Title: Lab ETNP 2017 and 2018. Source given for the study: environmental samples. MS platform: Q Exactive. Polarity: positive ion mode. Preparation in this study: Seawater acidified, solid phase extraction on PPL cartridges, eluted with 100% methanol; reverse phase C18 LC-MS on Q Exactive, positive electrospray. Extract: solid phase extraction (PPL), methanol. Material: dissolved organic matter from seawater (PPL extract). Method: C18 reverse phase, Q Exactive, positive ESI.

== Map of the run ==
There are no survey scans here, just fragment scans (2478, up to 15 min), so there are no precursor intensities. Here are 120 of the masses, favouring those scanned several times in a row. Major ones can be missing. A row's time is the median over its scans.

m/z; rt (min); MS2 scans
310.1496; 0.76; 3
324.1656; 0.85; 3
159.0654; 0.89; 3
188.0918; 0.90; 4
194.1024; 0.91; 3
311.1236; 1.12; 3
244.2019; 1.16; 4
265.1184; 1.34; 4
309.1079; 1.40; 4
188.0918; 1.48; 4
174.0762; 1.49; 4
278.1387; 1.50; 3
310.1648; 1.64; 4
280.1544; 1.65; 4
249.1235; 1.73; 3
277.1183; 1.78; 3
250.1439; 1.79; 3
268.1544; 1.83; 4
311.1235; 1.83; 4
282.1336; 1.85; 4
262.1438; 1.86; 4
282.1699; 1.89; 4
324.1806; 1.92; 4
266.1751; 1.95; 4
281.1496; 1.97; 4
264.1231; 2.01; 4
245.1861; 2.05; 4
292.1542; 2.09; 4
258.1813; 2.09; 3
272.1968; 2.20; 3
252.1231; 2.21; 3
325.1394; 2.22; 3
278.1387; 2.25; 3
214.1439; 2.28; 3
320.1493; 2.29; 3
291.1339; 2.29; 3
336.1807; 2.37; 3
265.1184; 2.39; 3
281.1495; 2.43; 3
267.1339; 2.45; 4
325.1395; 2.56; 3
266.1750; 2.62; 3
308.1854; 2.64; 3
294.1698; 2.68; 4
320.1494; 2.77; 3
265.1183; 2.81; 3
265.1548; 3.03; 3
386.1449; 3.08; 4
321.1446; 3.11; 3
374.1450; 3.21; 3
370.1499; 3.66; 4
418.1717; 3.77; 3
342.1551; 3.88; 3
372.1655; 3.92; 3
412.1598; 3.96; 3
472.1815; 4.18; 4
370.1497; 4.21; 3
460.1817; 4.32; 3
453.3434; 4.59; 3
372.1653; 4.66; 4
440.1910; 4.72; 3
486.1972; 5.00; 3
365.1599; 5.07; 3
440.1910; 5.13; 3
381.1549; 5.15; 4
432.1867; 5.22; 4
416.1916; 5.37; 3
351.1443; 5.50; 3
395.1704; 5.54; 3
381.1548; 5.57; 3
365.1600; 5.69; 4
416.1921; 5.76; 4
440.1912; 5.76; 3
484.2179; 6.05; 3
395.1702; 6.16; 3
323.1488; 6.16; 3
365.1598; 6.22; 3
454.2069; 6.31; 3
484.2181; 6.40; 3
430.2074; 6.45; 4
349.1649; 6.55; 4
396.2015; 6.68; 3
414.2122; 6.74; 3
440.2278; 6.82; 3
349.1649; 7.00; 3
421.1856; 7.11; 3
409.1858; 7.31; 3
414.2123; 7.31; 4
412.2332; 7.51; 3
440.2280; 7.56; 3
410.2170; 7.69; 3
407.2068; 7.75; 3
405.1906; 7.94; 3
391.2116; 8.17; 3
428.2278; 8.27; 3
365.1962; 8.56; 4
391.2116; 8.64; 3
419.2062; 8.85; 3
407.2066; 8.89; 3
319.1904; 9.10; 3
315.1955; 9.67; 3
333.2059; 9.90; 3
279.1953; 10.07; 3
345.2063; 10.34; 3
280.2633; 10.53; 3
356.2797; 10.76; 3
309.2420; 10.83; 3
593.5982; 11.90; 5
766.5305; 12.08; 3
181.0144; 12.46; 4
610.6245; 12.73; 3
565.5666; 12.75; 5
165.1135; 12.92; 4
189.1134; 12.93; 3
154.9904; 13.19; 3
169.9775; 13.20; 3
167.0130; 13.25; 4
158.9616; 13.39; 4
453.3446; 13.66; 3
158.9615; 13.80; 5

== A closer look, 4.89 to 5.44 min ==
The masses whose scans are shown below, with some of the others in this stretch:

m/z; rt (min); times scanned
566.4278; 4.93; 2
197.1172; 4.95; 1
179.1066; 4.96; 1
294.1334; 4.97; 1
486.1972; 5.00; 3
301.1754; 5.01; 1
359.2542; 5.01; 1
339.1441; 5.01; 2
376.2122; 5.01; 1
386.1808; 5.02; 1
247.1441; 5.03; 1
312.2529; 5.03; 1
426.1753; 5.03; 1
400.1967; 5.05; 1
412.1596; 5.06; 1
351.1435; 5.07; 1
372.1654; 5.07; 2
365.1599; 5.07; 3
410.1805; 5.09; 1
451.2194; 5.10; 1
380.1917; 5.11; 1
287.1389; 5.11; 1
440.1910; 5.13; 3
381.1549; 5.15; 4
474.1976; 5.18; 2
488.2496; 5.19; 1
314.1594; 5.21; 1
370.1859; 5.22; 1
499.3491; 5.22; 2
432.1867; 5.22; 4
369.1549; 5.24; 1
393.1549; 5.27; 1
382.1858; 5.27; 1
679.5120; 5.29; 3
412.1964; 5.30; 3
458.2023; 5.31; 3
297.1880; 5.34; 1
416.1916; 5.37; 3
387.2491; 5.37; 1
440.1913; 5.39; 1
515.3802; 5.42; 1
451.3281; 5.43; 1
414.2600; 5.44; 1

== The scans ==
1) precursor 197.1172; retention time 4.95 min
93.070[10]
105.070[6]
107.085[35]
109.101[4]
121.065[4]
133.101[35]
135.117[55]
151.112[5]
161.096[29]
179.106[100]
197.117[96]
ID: Putatively Loliolide (C11H16O3, [M+H]+): CC1(C)CC(O)CC2(C)OC(=O)C=C12 Regioisomers cannot be ruled out by MS2.
Fragment ions: m/z 197.117 C11H17O3+ precursor | m/z 179.106 C11H15O2+ loss of H2O | m/z 161.096 C11H13O+ loss of 2 H2O | m/z 151.112 C10H15O+ loss of CH2O2 | m/z 135.117 C10H15+ loss of CH2O3 | m/z 133.101 C10H13+ loss of CH2O2 + H2O | m/z 121.065 C8H9O+ loss of C3H8O2 | m/z 109.101 C8H13+ loss of C3H4O3 | m/z 107.085 C8H11+ loss of C3H6O3 | m/z 105.070 C8H9+ loss of C3H8O3 | m/z 93.070 C7H9+ loss of C4H8O3

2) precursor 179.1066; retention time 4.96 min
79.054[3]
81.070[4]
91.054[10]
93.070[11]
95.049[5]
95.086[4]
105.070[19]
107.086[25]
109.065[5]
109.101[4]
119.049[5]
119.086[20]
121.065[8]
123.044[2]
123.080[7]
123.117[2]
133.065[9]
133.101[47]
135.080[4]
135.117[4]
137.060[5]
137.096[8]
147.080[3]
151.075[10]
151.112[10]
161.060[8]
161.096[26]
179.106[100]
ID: Appears at about the same time as scan 1, and together they fit one molecule, C11H16O3, as [M+H]+ there and [M+H-H2O]+ here. That would make the ion C11H15O2+.
Fragment ions: m/z 179.106 C11H15O2+ precursor | m/z 161.096 C11H13O+ loss of H2O | m/z 151.112 C10H15O+ loss of CO | m/z 151.075 C9H11O2+ loss of C2H4 | m/z 147.080 C10H11O+ loss of CH4O | m/z 137.096 C9H13O+ loss of C2H2O | m/z 137.060 C8H9O2+ loss of C3H6 | m/z 135.117 C10H15+ loss of CO2 | m/z 135.080 C9H11O+ loss of C2H4O | m/z 133.101 C10H13+ loss of CH2O2 | m/z 133.065 C9H9O+ loss of C2H6O | m/z 123.117 C9H15+ loss of C2O2 | m/z 123.080 C8H11O+ loss of C3H4O | m/z 123.044 C7H7O2+ loss of C4H8 | m/z 121.065 C8H9O+ loss of C3H6O | m/z 119.086 C9H11+ loss of C2H4O2 | m/z 119.049 C8H7O+ loss of C3H8O | m/z 109.101 C8H13+ loss of C3H2O2 | m/z 109.065 C7H9O+ loss of C4H6O | m/z 107.086 C8H11+ loss of C3H4O2 | m/z 105.070 C8H9+ loss of C3H6O2 | m/z 95.086 C7H11+ loss of C4H4O2 | m/z 95.049 C6H7O+ loss of C5H8O | m/z 93.070 C7H9+ loss of C4H6O2 | m/z 91.054 C7H7+ loss of C4H8O2 | m/z 81.070 C6H9+ loss of C5H6O2 | m/z 79.054 C6H7+ loss of C5H8O2

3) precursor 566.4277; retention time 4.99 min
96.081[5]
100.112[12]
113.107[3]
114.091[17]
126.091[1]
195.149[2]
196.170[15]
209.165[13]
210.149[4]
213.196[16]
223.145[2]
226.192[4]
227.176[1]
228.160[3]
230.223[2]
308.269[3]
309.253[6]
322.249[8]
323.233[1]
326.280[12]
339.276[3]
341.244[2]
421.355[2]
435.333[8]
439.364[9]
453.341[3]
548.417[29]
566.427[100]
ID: Likely formula C30H55N5O5 ([M+H]+, ion C30H56N5O5+). (p = 0.95).
Fragment ions: m/z 566.427 C30H56N5O5+ precursor | m/z 548.417 C30H54N5O4+ loss of H2O | m/z 453.341 C24H45N4O4+ loss of C6H11NO | m/z 439.364 C24H47N4O3+ loss of C6H9NO2 | m/z 435.333 C24H43N4O3+ loss of C6H13NO2 | m/z 421.355 C24H45N4O2+ loss of C6H11NO3 | m/z 341.244 C18H33N2O4+ | m/z 339.276 C18H35N4O2+ | m/z 326.280 C18H36N3O2+ | m/z 323.233 C18H31N2O3+ | m/z 322.249 C18H32N3O2+ | m/z 309.253 C18H33N2O2+ | m/z 308.269 C18H34N3O+ | m/z 230.223 C12H28N3O+ | m/z 228.160 C12H22NO3+ | m/z 227.176 C12H23N2O2+ | m/z 226.192 C12H24N3O+ | m/z 223.145 C12H19N2O2+ | m/z 213.196 C12H25N2O+ | m/z 210.149 C12H20NO2+ | m/z 209.165 C12H21N2O+ | m/z 196.170 C12H22NO+ | m/z 195.149 C11H19N2O+ | m/z 126.091 C7H12NO+ | m/z 114.091 C6H12NO+ | m/z 113.107 C6H13N2+ | m/z 100.112 C6H14N+ | m/z 96.081 C6H10N+

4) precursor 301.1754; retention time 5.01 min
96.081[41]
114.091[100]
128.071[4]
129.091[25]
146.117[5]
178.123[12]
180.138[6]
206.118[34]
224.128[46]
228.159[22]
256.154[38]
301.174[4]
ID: Ion formula C14H25N2O5+; adduct and structure open. (p = 0.96).
Fragment ions: m/z 301.174 C14H25N2O5+ precursor | m/z 256.154 C13H22NO4+ loss of CH3NO | m/z 228.159 C12H22NO3+ loss of C2H3NO2 | m/z 224.128 C12H18NO3+ loss of C2H7NO2 | m/z 206.118 C12H16NO2+ | m/z 180.138 C11H18NO+ loss of C3H7NO4 | m/z 178.123 C11H16NO+ loss of C3H9NO4 | m/z 146.117 C7H16NO2+ loss of C7H9NO3 | m/z 129.091 C7H13O2+ loss of C7H12N2O3 | m/z 128.071 C6H10NO2+ loss of C8H15NO3 | m/z 114.091 C6H12NO+ loss of C8H13NO4 | m/z 96.081 C6H10N+

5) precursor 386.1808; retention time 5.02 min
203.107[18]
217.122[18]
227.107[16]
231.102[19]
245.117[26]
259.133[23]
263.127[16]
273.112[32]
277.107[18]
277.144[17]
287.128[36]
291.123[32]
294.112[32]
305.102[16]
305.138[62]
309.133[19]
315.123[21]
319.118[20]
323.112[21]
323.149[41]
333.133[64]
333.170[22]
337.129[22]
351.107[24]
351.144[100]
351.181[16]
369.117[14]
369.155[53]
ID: Likely formula C18H24O8 ([M+NH4]+, ion C18H28NO8+). (p = 0.99).
Fragment ions: m/z 369.155 C18H25O8+ loss of NH3 | m/z 351.144 C18H23O7+ loss of H2O + NH3 | m/z 337.129 C17H21O7+ | m/z 333.133 C18H21O6+ loss of 2 H2O + NH3 | m/z 323.149 C17H23O6+ loss of CH5NO2 | m/z 323.112 C16H19O7+ | m/z 319.118 C17H19O6+ | m/z 315.123 C18H19O5+ | m/z 309.133 C16H21O6+ loss of C2H7NO2 | m/z 305.138 C17H21O5+ | m/z 305.102 C16H17O6+ | m/z 291.123 C16H19O5+ | m/z 287.128 C17H19O4+ | m/z 277.144 C16H21O4+ loss of C2H7NO4 | m/z 277.107 C15H17O5+ | m/z 273.112 C16H17O4+ | m/z 263.127 C15H19O4+ loss of C3H9NO4 | m/z 259.133 C16H19O3+ | m/z 245.117 C15H17O3+ | m/z 227.107 C15H15O2+ | m/z 217.122 C14H17O2+ loss of C4H11NO6 | m/z 203.107 C13H15O2+ loss of C5H13NO6

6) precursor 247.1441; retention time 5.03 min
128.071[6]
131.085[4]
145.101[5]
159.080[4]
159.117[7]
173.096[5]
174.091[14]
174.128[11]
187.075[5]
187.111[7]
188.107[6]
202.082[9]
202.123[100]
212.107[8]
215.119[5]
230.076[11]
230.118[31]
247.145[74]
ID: Ion formula C14H19N2O2+; adduct and structure open. (p = 1.00).
Fragment ions: m/z 247.145 C14H19N2O2+ precursor | m/z 230.118 C14H16NO2+ loss of NH3 | m/z 215.119 C13H15N2O+ loss of CH4O | m/z 212.107 C14H14NO+ loss of H2O + NH3 | m/z 202.123 C13H16NO+ loss of CH3NO | m/z 188.107 C12H14NO+ loss of C2H5NO | m/z 187.111 C13H15O+ loss of CH4N2O | m/z 187.075 C12H11O2+ loss of C2H8N2 | m/z 174.128 C12H16N+ loss of C2H3NO2 | m/z 174.091 C11H12NO+ loss of C3H7NO | m/z 173.096 C12H13O+ loss of C2H6N2O | m/z 159.117 C12H15+ loss of C2H4N2O2 | m/z 159.080 C11H11O+ loss of C3H8N2O | m/z 145.101 C11H13+ loss of C3H6N2O2 | m/z 131.085 C10H11+ loss of C4H8N2O2 | m/z 128.071 C6H10NO2+ loss of C8H9N

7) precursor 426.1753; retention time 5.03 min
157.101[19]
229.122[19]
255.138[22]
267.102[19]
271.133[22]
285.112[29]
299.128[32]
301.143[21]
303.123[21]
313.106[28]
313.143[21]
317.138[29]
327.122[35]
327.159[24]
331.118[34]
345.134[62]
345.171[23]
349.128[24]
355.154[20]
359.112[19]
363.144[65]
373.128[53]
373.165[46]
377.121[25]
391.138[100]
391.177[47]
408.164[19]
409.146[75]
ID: Likely formula C20H24O9 ([M+NH4]+, ion C20H28NO9+). (p = 0.98).
Fragment ions: m/z 408.164 C20H26NO8+ loss of H2O | m/z 391.138 C20H23O8+ loss of H2O + NH3 | m/z 377.121 C19H21O8+ | m/z 373.128 C20H21O7+ loss of 2 H2O + NH3 | m/z 363.144 C19H23O7+ loss of CH5NO2 | m/z 359.112 C19H19O7+ | m/z 349.128 C18H21O7+ loss of C2H7NO2 | m/z 345.134 C19H21O6+ | m/z 331.118 C18H19O6+ | m/z 327.122 C19H19O5+ | m/z 317.138 C18H21O5+ loss of C2H7NO4 | m/z 313.143 C19H21O4+ | m/z 313.106 C18H17O5+ | m/z 303.123 C17H19O5+ loss of C3H9NO4 | m/z 301.143 C18H21O4+ loss of C2H7NO5 | m/z 299.128 C18H19O4+ | m/z 285.112 C17H17O4+ | m/z 271.133 C17H19O3+ loss of C3H9NO6 | m/z 267.102 C17H15O3+ | m/z 255.138 C17H19O2+ loss of C3H9NO7 | m/z 229.122 C15H17O2+ loss of C5H11NO7 | m/z 157.101 C12H13+

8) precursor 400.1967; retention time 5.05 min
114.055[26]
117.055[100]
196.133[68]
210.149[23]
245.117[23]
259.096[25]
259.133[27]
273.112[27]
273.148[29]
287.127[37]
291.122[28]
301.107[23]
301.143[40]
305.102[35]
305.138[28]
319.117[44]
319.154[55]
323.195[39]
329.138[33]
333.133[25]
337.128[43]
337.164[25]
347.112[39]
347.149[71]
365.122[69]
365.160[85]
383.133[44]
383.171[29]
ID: Ion formula C19H30NO8+; adduct and structure open. (p = 0.98).
Fragment ions: m/z 383.171 C19H27O8+ loss of NH3 | m/z 365.160 C19H25O7+ loss of H2O + NH3 | m/z 347.149 C19H23O6+ loss of 2 H2O + NH3 | m/z 337.164 C18H25O6+ loss of CH5NO2 | m/z 337.128 C17H21O7+ | m/z 333.133 C18H21O6+ | m/z 329.138 C19H21O5+ | m/z 319.154 C18H23O5+ | m/z 319.117 C17H19O6+ | m/z 305.138 C17H21O5+ | m/z 305.102 C16H17O6+ | m/z 301.143 C18H21O4+ | m/z 301.107 C17H17O5+ | m/z 291.122 C16H19O5+ | m/z 287.127 C17H19O4+ | m/z 273.148 C17H21O3+ | m/z 273.112 C16H17O4+ | m/z 259.133 C16H19O3+ | m/z 210.149 C12H20NO2+ loss of C7H10O6 | m/z 196.133 C11H18NO2+ | m/z 117.055 C5H9O3+

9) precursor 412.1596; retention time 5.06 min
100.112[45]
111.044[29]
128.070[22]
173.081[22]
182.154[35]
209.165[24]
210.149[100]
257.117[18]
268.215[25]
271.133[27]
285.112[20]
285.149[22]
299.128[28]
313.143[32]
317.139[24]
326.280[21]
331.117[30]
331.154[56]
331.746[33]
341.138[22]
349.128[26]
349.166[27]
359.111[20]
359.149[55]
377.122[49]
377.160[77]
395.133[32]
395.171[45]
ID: Ion formula C19H26NO9+; adduct and structure open. (p = 0.91).
Fragment ions: m/z 395.133 C19H23O9+ loss of NH3 | m/z 377.122 C19H21O8+ loss of H2O + NH3 | m/z 359.111 C19H19O7+ loss of 2 H2O + NH3 | m/z 349.128 C18H21O7+ loss of CH5NO2 | m/z 331.117 C18H19O6+ | m/z 317.139 C18H21O5+ loss of CH5NO4 | m/z 299.128 C18H19O4+ | m/z 285.149 C18H21O3+ loss of CH5NO6 | m/z 285.112 C17H17O4+ | m/z 271.133 C17H19O3+ loss of C2H7NO6 | m/z 257.117 C16H17O3+ loss of C3H9NO6 | m/z 210.149 C12H20NO2+ | m/z 182.154 C11H20NO+ | m/z 173.081 C8H13O4+ | m/z 111.044 C6H7O2+

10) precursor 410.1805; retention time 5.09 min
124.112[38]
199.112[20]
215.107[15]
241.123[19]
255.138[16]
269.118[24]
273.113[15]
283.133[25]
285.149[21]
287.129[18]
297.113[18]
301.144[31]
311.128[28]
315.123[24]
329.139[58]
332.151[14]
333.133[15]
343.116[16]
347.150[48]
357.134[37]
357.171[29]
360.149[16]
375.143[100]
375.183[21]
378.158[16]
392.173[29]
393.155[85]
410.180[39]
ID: Ion formula C20H28NO8+; adduct and structure open. (p = 1.00).
Fragment ions: m/z 410.180 C20H28NO8+ precursor | m/z 393.155 C20H25O8+ loss of NH3 | m/z 375.143 C20H23O7+ loss of H2O + NH3 | m/z 357.134 C20H21O6+ loss of 2 H2O + NH3 | m/z 347.150 C19H23O6+ loss of CH5NO2 | m/z 343.116 C19H19O6+ | m/z 333.133 C18H21O6+ loss of C2H7NO2 | m/z 329.139 C19H21O5+ | m/z 315.123 C18H19O5+ | m/z 311.128 C19H19O4+ | m/z 301.144 C18H21O4+ loss of C2H7NO4 | m/z 297.113 C18H17O4+ | m/z 287.129 C17H19O4+ loss of C3H9NO4 | m/z 285.149 C18H21O3+ loss of C2H7NO5 | m/z 283.133 C18H19O3+ | m/z 273.113 C16H17O4+ loss of C4H11NO4 | m/z 269.118 C17H17O3+ | m/z 255.138 C17H19O2+ loss of C3H9NO6 | m/z 241.123 C16H17O2+ loss of C4H11NO6 | m/z 215.107 C14H15O2+ loss of C6H13NO6 | m/z 199.112 C14H15O+

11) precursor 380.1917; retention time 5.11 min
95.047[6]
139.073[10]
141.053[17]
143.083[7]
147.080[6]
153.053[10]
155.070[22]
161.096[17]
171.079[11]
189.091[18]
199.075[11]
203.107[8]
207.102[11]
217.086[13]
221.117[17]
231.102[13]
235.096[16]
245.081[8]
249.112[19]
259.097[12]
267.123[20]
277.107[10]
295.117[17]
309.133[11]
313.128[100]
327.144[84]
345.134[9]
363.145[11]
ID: Likely formula C16H26O9 ([M+NH4]+, ion C16H30NO9+). (p = 0.97).
Fragment ions: m/z 327.144 C16H23O7+ loss of 2 H2O + NH3 | m/z 313.128 C15H21O7+ | m/z 309.133 C16H21O6+ | m/z 295.117 C15H19O6+ | m/z 277.107 C15H17O5+ | m/z 267.123 C14H19O5+ | m/z 249.112 C14H17O4+ | m/z 235.096 C13H15O4+ | m/z 231.102 C14H15O3+ | m/z 221.117 C13H17O3+ | m/z 217.086 C13H13O3+ | m/z 207.102 C12H15O3+ | m/z 203.107 C13H15O2+ | m/z 199.075 C13H11O2+ | m/z 189.091 C12H13O2+ | m/z 161.096 C11H13O+ | m/z 155.070 C8H11O3+ | m/z 147.080 C10H11O+

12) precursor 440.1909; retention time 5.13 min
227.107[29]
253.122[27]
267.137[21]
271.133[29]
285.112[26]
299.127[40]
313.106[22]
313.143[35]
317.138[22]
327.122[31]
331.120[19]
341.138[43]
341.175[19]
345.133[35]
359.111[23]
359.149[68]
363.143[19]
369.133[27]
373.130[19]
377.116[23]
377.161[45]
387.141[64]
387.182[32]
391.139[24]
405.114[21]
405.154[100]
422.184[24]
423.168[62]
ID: Likely formula C21H26O9 ([M+NH4]+, ion C21H30NO9+). (p = 0.94).
Fragment ions: m/z 405.154 C21H25O8+ loss of H2O + NH3 | m/z 391.139 C20H23O8+ | m/z 377.161 C20H25O7+ loss of CH5NO2 | m/z 369.133 C21H21O6+ | m/z 363.143 C19H23O7+ loss of C2H7NO2 | m/z 359.149 C20H23O6+ | m/z 359.111 C19H19O7+ | m/z 345.133 C19H21O6+ | m/z 341.138 C20H21O5+ | m/z 327.122 C19H19O5+ | m/z 317.138 C18H21O5+ loss of C3H9NO4 | m/z 313.143 C19H21O4+ | m/z 313.106 C18H17O5+ | m/z 299.127 C18H19O4+ | m/z 271.133 C17H19O3+ loss of C4H11NO6 | m/z 267.137 C18H19O2+ | m/z 227.107 C15H15O2+

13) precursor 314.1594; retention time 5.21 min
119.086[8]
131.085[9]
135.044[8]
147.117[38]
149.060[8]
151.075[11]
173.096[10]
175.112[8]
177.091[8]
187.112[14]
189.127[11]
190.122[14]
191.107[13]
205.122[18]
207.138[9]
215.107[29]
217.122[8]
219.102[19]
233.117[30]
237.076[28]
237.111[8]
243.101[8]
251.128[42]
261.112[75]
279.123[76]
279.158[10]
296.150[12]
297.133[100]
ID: Likely formula C15H20O6 ([M+NH4]+, ion C15H24NO6+). (p = 0.99).
Fragment ions: m/z 297.133 C15H21O6+ loss of NH3 | m/z 296.150 C15H22NO5+ loss of H2O | m/z 279.123 C15H19O5+ loss of H2O + NH3 | m/z 261.112 C15H17O4+ loss of 2 H2O + NH3 | m/z 251.128 C14H19O4+ loss of CH5NO2 | m/z 243.101 C15H15O3+ | m/z 237.111 C13H17O4+ loss of C2H7NO2 | m/z 237.076 C12H13O5+ | m/z 233.117 C14H17O3+ | m/z 219.102 C13H15O3+ | m/z 217.122 C14H17O2+ | m/z 215.107 C14H15O2+ | m/z 207.138 C13H19O2+ loss of C2H5NO4 | m/z 205.122 C13H17O2+ loss of C2H7NO4 | m/z 191.107 C12H15O2+ loss of C3H9NO4 | m/z 190.122 C12H16NO+ loss of C3H8O5 | m/z 189.127 C13H17O+ loss of C2H7NO5 | m/z 187.112 C13H15O+ | m/z 177.091 C11H13O2+ loss of C4H11NO4 | m/z 175.112 C12H15O+ loss of C3H9NO5 | m/z 173.096 C12H13O+ | m/z 151.075 C9H11O2+ loss of C6H13NO4 | m/z 149.060 C9H9O2+ loss of C6H15NO4 | m/z 147.117 C11H15+ loss of C4H9NO6 | m/z 135.044 C8H7O2+ loss of C7H17NO4 | m/z 131.085 C10H11+ loss of C5H13NO6 | m/z 119.086 C9H11+ loss of C6H13NO6

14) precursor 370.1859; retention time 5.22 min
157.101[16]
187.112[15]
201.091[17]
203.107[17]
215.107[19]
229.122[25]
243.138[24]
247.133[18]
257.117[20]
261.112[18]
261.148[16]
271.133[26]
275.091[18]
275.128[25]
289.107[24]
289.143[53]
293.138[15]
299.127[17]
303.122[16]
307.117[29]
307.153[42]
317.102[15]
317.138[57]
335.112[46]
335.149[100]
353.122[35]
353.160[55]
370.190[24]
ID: Likely formula C18H24O7 ([M+NH4]+, ion C18H28NO7+). (p = 0.98).
Fragment ions: m/z 370.190 C18H28NO7+ precursor | m/z 353.160 C18H25O7+ loss of NH3 | m/z 335.149 C18H23O6+ loss of H2O + NH3 | m/z 317.138 C18H21O5+ loss of 2 H2O + NH3 | m/z 307.153 C17H23O5+ loss of CH5NO2 | m/z 307.117 C16H19O6+ | m/z 303.122 C17H19O5+ | m/z 299.127 C18H19O4+ | m/z 293.138 C16H21O5+ loss of C2H7NO2 | m/z 289.143 C17H21O4+ | m/z 289.107 C16H17O5+ | m/z 275.128 C16H19O4+ | m/z 275.091 C15H15O5+ | m/z 271.133 C17H19O3+ | m/z 261.148 C16H21O3+ loss of C2H7NO4 | m/z 261.112 C15H17O4+ | m/z 257.117 C16H17O3+ | m/z 247.133 C15H19O3+ loss of C3H9NO4 | m/z 243.138 C16H19O2+ | m/z 229.122 C15H17O2+ | m/z 203.107 C13H15O2+ loss of C5H13NO5 | m/z 201.091 C13H13O2+ | m/z 187.112 C13H15O+ loss of C5H13NO6 | m/z 157.101 C12H13+

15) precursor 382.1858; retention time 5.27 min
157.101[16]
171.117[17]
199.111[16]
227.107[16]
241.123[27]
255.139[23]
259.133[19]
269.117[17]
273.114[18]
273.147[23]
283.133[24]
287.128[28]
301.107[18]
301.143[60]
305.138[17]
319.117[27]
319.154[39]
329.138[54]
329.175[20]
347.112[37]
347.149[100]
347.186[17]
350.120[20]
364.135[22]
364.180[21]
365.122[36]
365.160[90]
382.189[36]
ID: Likely formula C19H24O7 ([M+NH4]+, ion C19H28NO7+). (p = 0.95).
Fragment ions: m/z 382.189 C19H28NO7+ precursor | m/z 365.160 C19H25O7+ loss of NH3 | m/z 347.149 C19H23O6+ loss of H2O + NH3 | m/z 329.138 C19H21O5+ loss of 2 H2O + NH3 | m/z 319.154 C18H23O5+ loss of CH5NO2 | m/z 319.117 C17H19O6+ | m/z 305.138 C17H21O5+ loss of C2H7NO2 | m/z 301.143 C18H21O4+ | m/z 301.107 C17H17O5+ | m/z 287.128 C17H19O4+ | m/z 283.133 C18H19O3+ | m/z 273.147 C17H21O3+ loss of C2H7NO4 | m/z 269.117 C17H17O3+ | m/z 259.133 C16H19O3+ loss of C3H9NO4 | m/z 255.139 C17H19O2+ | m/z 241.123 C16H17O2+ | m/z 199.111 C14H15O+ loss of C5H13NO6 | m/z 171.117 C13H15+ | m/z 157.101 C12H13+

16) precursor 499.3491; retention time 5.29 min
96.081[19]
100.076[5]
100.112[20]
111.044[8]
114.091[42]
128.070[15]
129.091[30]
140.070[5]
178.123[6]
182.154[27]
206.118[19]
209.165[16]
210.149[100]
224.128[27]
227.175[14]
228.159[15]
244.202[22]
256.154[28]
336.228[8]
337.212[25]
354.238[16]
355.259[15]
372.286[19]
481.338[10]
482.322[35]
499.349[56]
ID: Likely formula C25H46N4O6 ([M+H]+, ion C25H47N4O6+). (p = 1.00).
Fragment ions: m/z 499.349 C25H47N4O6+ precursor | m/z 482.322 C25H44N3O6+ loss of NH3 | m/z 481.338 C25H45N4O5+ loss of H2O | m/z 372.286 C19H38N3O4+ loss of C6H9NO2 | m/z 355.259 C19H35N2O4+ loss of C6H12N2O2 | m/z 354.238 C18H32N3O4+ loss of C7H15NO2 | m/z 337.212 C18H29N2O4+ loss of C7H18N2O2 | m/z 336.228 C18H30N3O3+ loss of C7H17NO3 | m/z 256.154 C13H22NO4+ | m/z 244.202 C12H26N3O2+ | m/z 228.159 C12H22NO3+ | m/z 227.175 C12H23N2O2+ | m/z 224.128 C12H18NO3+ | m/z 210.149 C12H20NO2+ | m/z 209.165 C12H21N2O+ | m/z 206.118 C12H16NO2+ | m/z 182.154 C11H20NO+ | m/z 178.123 C11H16NO+ | m/z 140.070 C7H10NO2+ | m/z 129.091 C7H13O2+ | m/z 128.070 C6H10NO2+ | m/z 114.091 C6H12NO+ | m/z 111.044 C6H7O2+ | m/z 100.112 C6H14N+ | m/z 100.076 C5H10NO+ | m/z 96.081 C6H10N+

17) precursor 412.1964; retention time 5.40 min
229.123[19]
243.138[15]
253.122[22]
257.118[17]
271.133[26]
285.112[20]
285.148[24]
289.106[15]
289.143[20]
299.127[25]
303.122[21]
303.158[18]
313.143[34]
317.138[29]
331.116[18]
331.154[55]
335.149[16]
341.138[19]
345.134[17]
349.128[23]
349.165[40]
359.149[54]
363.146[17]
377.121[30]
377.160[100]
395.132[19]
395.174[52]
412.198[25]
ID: Likely formula C20H26O8 ([M+NH4]+, ion C20H30NO8+). (p = 0.98).
Fragment ions: m/z 412.198 C20H30NO8+ precursor | m/z 377.160 C20H25O7+ loss of H2O + NH3 | m/z 359.149 C20H23O6+ loss of 2 H2O + NH3 | m/z 349.165 C19H25O6+ loss of CH5NO2 | m/z 349.128 C18H21O7+ | m/z 345.134 C19H21O6+ | m/z 341.138 C20H21O5+ | m/z 335.149 C18H23O6+ loss of C2H7NO2 | m/z 331.154 C19H23O5+ | m/z 331.116 C18H19O6+ | m/z 317.138 C18H21O5+ | m/z 313.143 C19H21O4+ | m/z 303.158 C18H23O4+ loss of C2H7NO4 | m/z 303.122 C17H19O5+ | m/z 299.127 C18H19O4+ | m/z 289.143 C17H21O4+ loss of C3H9NO4 | m/z 285.148 C18H21O3+ | m/z 285.112 C17H17O4+ | m/z 271.133 C17H19O3+ | m/z 253.122 C17H17O2+ | m/z 243.138 C16H19O2+ loss of C4H11NO6 | m/z 229.123 C15H17O2+ loss of C5H13NO6

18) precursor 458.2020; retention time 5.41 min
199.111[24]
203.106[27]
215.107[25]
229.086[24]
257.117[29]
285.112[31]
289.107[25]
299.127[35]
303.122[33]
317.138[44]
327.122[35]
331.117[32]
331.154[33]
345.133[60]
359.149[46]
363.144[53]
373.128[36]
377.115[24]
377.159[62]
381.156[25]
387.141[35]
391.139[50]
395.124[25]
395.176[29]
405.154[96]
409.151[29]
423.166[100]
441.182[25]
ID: Likely formula C21H28O10 ([M+NH4]+, ion C21H32NO10+). (p = 0.96).
Fragment ions: m/z 423.166 C21H27O9+ loss of H2O + NH3 | m/z 409.151 C20H25O9+ | m/z 405.154 C21H25O8+ loss of 2 H2O + NH3 | m/z 391.139 C20H23O8+ | m/z 381.156 C19H25O8+ loss of C2H7NO2 | m/z 377.159 C20H25O7+ | m/z 373.128 C20H21O7+ | m/z 363.144 C19H23O7+ | m/z 359.149 C20H23O6+ | m/z 345.133 C19H21O6+ | m/z 331.154 C19H23O5+ | m/z 331.117 C18H19O6+ | m/z 327.122 C19H19O5+ | m/z 317.138 C18H21O5+ | m/z 299.127 C18H19O4+ | m/z 229.086 C14H13O3+ | m/z 215.107 C14H15O2+ | m/z 203.106 C13H15O2+ | m/z 199.111 C14H15O+

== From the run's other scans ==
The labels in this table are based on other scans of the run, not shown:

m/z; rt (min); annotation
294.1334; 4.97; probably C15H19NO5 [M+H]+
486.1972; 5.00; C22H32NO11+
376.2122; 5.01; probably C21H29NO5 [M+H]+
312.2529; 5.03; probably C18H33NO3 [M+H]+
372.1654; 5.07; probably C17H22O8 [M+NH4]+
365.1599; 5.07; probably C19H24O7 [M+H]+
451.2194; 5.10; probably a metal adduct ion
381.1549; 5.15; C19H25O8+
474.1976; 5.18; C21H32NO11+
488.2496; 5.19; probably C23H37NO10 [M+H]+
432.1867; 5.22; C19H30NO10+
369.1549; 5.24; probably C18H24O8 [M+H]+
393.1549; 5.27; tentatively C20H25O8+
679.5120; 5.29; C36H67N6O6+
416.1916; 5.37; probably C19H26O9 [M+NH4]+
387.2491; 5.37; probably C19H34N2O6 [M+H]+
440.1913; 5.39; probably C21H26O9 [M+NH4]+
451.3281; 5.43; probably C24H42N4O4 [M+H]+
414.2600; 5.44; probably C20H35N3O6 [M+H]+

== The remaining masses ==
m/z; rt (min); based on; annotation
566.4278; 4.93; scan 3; probably C30H55N5O5 [M+H]+
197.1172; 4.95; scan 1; putatively Loliolide, C11H16O3 [M+H]+
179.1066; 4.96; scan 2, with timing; probably [M+H-H2O]+ of the molecule that gives 197.1172 (putatively Loliolide)
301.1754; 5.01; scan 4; C14H25N2O5+
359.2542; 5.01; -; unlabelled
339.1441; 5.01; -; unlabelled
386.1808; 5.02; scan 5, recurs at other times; probably C18H24O8 [M+NH4]+ (perhaps background, or a peak's tail)
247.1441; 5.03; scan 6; C14H19N2O2+
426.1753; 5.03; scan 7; probably C20H24O9 [M+NH4]+
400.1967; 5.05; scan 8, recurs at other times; C19H30NO8+ (perhaps background, or a peak's tail)
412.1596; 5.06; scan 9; C19H26NO9+
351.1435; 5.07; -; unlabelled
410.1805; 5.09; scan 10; C20H28NO8+
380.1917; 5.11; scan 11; probably C16H26O9 [M+NH4]+
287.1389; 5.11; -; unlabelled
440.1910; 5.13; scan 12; probably C21H26O9 [M+NH4]+
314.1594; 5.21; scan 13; probably C15H20O6 [M+NH4]+
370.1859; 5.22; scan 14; probably C18H24O7 [M+NH4]+
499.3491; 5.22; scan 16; probably C25H46N4O6 [M+H]+
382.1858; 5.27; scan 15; probably C19H24O7 [M+NH4]+
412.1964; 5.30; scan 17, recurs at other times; probably C20H26O8 [M+NH4]+ (perhaps background, or a peak's tail)
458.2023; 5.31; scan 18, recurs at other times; probably C21H28O10 [M+NH4]+ (perhaps background, or a peak's tail)
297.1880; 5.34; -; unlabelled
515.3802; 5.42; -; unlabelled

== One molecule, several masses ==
- At 4.95 min, 2 masses probably come from one molecule, putatively Loliolide (C11H16O3): 197.1172 [M+H]+ and 179.1066 [M+H-H2O]+.